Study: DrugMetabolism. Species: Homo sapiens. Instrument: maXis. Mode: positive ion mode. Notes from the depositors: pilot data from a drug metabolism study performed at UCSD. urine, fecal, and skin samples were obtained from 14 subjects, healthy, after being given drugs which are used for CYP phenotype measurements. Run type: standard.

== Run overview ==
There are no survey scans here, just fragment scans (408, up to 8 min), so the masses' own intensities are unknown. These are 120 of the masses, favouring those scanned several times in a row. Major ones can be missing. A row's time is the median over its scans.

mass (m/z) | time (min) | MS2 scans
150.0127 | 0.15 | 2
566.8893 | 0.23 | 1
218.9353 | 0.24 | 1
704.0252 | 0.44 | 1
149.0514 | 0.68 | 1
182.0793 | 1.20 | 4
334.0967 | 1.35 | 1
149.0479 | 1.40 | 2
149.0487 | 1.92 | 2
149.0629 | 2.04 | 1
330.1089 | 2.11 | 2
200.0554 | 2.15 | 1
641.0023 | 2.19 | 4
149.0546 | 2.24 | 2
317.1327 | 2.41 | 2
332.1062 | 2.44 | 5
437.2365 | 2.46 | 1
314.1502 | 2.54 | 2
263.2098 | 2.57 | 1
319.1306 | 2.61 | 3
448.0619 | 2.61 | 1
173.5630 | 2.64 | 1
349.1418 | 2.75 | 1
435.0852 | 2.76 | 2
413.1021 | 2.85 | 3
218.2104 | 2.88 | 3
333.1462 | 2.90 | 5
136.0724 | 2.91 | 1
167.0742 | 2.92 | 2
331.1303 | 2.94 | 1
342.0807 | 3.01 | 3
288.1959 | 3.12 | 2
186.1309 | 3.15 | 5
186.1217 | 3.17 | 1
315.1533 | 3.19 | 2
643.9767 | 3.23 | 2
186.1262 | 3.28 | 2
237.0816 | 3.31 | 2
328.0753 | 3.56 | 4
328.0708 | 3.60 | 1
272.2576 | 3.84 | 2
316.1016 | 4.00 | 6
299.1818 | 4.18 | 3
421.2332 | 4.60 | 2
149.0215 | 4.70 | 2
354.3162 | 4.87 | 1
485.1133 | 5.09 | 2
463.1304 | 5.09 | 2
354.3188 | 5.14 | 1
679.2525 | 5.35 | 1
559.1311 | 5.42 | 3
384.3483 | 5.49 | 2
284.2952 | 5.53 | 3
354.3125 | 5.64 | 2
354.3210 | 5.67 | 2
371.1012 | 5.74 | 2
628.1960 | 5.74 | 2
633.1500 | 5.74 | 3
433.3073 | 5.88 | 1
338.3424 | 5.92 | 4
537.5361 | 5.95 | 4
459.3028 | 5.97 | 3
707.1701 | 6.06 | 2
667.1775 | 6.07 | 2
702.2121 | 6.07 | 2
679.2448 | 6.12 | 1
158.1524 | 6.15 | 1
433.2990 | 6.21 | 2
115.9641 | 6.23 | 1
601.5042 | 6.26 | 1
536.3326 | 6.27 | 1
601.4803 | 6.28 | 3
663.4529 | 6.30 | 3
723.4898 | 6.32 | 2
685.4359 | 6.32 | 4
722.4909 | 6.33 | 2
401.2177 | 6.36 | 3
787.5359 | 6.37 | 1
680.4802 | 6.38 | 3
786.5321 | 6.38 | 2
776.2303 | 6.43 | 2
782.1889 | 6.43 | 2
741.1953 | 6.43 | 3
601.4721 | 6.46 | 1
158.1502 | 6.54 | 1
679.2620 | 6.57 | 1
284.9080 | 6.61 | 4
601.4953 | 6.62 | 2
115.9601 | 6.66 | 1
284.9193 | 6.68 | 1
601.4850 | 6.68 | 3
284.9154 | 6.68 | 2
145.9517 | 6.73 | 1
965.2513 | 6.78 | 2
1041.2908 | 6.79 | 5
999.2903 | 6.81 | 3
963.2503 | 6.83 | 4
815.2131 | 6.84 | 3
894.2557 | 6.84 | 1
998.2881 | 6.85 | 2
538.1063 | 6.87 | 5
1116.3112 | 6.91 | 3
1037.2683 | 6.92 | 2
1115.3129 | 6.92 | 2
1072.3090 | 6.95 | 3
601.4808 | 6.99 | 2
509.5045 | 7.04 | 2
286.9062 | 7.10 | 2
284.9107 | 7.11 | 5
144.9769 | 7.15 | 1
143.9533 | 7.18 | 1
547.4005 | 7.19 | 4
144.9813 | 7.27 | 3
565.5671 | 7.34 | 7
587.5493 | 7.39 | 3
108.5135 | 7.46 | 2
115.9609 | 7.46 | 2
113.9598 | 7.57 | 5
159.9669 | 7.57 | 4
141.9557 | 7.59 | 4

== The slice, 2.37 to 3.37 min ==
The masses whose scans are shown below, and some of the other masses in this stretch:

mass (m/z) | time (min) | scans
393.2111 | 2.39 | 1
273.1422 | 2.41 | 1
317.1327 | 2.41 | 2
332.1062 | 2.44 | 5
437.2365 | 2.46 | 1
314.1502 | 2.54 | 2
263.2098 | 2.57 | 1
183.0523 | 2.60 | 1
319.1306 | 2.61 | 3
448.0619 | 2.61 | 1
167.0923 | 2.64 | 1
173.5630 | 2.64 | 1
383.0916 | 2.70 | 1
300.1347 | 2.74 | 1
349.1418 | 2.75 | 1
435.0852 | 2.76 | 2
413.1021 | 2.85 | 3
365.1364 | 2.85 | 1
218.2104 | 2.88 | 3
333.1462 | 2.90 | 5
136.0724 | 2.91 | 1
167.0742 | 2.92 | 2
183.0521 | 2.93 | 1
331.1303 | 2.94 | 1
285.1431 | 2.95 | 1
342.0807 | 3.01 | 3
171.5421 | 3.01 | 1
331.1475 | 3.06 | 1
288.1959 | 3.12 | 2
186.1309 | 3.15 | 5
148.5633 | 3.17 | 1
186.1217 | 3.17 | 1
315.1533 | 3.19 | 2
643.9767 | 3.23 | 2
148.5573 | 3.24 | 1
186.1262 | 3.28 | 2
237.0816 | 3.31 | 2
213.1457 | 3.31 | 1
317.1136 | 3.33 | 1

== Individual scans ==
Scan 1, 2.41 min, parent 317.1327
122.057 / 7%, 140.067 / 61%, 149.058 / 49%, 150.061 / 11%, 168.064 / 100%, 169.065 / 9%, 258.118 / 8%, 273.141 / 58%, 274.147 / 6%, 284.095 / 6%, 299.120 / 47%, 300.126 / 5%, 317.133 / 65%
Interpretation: Mass differences fit H2O to 299.120, CO2 to 273.141. No confident formula. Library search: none.

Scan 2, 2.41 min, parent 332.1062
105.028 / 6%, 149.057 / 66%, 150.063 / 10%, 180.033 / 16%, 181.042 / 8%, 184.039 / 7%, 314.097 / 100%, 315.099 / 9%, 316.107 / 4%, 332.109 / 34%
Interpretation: Tentative composition C16H18N3O3S+.
Peak formulas, by exact mass:
- 105.028 = C2H5N2O3+
- 181.042 = C8H9N2OS+ (C8H9NO2 lost)
- 184.039 = C11H6NO2+ (C5H12N2OS lost)
- 314.097 = C16H16N3O2S+ (H2O lost)
- 332.109 = C16H18N3O3S+ (precursor)

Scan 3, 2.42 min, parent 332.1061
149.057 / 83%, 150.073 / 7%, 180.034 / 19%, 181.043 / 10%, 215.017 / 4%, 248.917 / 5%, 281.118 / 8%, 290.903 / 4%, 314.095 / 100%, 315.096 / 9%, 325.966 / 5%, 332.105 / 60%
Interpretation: Tentative composition C16H18N3O3S+.
Peak formulas, by exact mass:
- 181.043 = C8H9N2OS+ (C8H9NO2 lost)
- 215.017 = C12H7O2S+ (C4H11N3O lost)
- 314.095 = C16H16N3O2S+ (H2O lost)
- 332.105 = C16H18N3O3S+ (precursor)

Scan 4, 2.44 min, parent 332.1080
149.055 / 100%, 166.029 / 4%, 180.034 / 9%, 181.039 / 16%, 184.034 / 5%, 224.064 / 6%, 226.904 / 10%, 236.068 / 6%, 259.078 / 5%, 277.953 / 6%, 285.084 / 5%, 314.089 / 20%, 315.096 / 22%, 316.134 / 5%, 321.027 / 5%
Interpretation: Tentative composition C16H18N3O3S+. A better scan would help confirm this. Some main peaks are unassigned, so the spectrum may be mixed.

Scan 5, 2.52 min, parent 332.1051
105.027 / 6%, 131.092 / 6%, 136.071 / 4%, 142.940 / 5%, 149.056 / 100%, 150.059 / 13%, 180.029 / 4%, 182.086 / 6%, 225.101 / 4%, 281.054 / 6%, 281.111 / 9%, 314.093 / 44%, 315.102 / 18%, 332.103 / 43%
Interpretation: Tentative composition C16H18N3O3S+. A better scan would help confirm this.

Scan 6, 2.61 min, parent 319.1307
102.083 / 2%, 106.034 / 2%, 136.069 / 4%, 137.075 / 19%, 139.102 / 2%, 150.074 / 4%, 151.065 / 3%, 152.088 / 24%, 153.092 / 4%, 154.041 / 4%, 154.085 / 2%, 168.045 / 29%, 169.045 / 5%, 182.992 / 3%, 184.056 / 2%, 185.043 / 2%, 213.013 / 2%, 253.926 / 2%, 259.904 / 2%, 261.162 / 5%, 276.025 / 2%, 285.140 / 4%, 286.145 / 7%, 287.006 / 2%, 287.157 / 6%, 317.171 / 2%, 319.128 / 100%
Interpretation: The ion is C19H20NaO3+. Another ion of the same compound would help confirm this.

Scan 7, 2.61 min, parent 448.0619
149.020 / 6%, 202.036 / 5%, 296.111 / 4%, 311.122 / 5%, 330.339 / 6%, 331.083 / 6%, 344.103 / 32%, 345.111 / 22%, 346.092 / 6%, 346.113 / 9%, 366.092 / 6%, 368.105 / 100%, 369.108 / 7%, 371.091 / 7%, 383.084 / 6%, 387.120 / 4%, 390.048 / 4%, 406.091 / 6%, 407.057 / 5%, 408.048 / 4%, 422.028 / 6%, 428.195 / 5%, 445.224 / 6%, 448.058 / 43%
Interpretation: C17H19N3NaO6S2+; most likely C17H19N3O6S2 as [M+Na]+. No structure assigned. Another ion of the same compound would help confirm this.
Peak formulas, by exact mass:
- 368.105 = C17H19N3NaO3S+ (SO3 lost)
- 448.058 = C17H19N3NaO6S2+ (precursor)

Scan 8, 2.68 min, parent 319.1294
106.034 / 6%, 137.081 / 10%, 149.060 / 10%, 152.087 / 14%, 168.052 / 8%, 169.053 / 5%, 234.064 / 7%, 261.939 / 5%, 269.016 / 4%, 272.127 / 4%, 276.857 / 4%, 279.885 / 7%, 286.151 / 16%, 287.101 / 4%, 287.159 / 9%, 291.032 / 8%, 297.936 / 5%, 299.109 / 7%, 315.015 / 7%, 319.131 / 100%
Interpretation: Tentative composition C19H20NaO3+. Another ion of the same compound would help confirm this.

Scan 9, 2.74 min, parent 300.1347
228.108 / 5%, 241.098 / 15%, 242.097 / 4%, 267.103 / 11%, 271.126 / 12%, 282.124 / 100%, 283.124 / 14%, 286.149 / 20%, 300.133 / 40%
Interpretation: C16H18N3O3+; most likely C16H17N3O3 as [M+H]+. No structure assigned.
Peak formulas, by exact mass:
- 241.098 = C14H13N2O2+ (C2H5NO lost)
- 282.124 = C16H16N3O2+ (H2O lost)
- 300.133 = C16H18N3O3+ (precursor)

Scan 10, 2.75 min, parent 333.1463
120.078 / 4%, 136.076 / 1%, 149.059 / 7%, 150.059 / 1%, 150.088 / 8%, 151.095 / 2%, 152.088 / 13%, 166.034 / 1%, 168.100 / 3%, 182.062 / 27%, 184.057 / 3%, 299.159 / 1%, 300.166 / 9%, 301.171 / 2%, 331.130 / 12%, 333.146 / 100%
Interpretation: Tentative composition C20H22NaO3+. Another ion of the same compound would help confirm this.

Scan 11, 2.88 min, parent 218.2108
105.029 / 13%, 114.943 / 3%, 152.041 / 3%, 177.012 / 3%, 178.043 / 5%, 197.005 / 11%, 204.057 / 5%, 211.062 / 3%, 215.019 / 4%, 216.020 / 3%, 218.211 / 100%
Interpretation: Tentative composition C12H28NO2+. A better scan would help confirm this.

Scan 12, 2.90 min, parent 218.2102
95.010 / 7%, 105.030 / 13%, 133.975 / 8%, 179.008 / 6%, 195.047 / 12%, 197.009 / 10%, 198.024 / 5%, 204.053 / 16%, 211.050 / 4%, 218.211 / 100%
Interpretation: Tentative composition C12H28NO2+. A better scan would help confirm this.

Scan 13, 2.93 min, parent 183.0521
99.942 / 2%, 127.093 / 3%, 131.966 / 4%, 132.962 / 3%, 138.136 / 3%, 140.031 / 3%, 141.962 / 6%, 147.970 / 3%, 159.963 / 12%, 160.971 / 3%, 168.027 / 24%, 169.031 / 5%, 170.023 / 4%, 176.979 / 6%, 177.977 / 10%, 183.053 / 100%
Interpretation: Reads as inorganic or metal-containing ion. A better scan would help confirm this.

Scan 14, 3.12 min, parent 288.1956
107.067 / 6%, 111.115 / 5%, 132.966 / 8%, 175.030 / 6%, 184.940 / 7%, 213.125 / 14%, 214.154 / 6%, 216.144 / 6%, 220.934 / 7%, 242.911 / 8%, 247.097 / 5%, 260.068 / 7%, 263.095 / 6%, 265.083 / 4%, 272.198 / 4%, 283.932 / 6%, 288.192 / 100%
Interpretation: Tentative composition C18H26NO2+. A better scan would help confirm this.

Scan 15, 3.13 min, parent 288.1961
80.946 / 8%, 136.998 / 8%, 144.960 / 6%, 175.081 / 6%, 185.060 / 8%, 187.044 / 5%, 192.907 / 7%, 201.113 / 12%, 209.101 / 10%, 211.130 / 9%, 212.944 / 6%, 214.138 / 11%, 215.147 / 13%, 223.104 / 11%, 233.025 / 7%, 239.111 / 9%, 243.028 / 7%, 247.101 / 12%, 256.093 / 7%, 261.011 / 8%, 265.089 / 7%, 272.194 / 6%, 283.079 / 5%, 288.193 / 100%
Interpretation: Tentative composition C18H26NO2+. A better scan would help confirm this.

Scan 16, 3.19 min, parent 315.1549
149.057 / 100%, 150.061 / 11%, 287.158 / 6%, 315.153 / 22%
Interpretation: Tentative composition C17H24NaO4+. Another ion of the same compound would help confirm this.
Peak formulas, by exact mass:
- 287.158 = C16H24NaO3+ (CO lost)
- 315.153 = C17H24NaO4+ (precursor)

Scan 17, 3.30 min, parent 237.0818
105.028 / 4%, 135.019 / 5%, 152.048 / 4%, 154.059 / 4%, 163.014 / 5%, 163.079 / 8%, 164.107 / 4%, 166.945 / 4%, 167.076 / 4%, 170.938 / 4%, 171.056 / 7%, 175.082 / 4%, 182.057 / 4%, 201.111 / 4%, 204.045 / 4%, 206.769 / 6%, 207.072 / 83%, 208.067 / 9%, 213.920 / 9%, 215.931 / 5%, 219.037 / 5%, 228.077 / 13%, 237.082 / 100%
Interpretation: Mass differences fit CH2O to 207.072, C2H2O3 to 163.079. No confident formula. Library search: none.

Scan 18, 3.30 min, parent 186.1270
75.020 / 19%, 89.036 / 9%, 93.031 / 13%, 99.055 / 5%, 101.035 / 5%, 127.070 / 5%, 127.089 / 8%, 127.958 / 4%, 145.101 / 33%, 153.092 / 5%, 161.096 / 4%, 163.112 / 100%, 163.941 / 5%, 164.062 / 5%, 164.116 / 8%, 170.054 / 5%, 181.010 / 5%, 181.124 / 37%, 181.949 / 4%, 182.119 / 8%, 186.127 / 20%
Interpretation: Fragments with one fitting formula: 145.101 C11H13+. No confident formula. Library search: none.

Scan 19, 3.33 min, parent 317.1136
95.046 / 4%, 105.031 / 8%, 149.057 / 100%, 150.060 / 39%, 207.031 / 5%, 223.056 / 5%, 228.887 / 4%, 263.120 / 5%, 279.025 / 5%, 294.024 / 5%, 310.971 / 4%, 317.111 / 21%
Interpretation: Tentative composition C19H18NaO3+. Another ion of the same compound would help confirm this.
Peak formulas, by exact mass:
- 95.046 = C4H8NaO+
- 105.031 = C5H6NaO+
- 149.057 = C7H10NaO2+ (C12H8O lost)
- 317.111 = C19H18NaO3+ (precursor)

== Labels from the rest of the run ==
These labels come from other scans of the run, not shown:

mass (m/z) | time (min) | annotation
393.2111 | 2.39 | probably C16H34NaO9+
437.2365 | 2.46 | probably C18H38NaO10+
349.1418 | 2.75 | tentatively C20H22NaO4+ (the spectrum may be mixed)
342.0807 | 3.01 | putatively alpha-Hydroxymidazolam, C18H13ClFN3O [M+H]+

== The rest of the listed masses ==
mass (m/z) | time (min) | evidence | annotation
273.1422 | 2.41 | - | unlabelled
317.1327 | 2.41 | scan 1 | unlabelled
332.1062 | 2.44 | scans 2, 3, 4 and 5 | tentatively C16H18N3O3S+
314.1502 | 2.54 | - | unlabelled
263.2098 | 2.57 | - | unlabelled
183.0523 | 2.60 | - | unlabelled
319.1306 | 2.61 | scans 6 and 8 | probably C19H20NaO3+
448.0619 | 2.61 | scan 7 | probably C17H19N3O6S2 [M+Na]+
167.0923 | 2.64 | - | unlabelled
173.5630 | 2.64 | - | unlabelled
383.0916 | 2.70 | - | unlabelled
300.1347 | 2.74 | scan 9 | probably C16H17N3O3 [M+H]+
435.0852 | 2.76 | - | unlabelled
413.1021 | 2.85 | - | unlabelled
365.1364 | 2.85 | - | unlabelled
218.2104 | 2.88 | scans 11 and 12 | tentatively C12H28NO2+
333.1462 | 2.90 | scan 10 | tentatively C20H22NaO3+
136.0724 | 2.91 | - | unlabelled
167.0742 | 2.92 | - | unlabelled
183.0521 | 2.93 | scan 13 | probably an inorganic or metal-containing ion
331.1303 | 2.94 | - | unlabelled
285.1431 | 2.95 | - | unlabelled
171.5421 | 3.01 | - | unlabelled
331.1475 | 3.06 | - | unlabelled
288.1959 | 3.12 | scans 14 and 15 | tentatively C18H26NO2+
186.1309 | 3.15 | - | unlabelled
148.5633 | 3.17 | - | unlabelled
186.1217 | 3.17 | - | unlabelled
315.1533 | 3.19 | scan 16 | tentatively C17H24NaO4+
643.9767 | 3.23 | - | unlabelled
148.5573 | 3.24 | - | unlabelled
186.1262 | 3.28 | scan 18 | unlabelled
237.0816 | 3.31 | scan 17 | unlabelled
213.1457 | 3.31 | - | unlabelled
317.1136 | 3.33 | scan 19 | tentatively C19H18NaO3+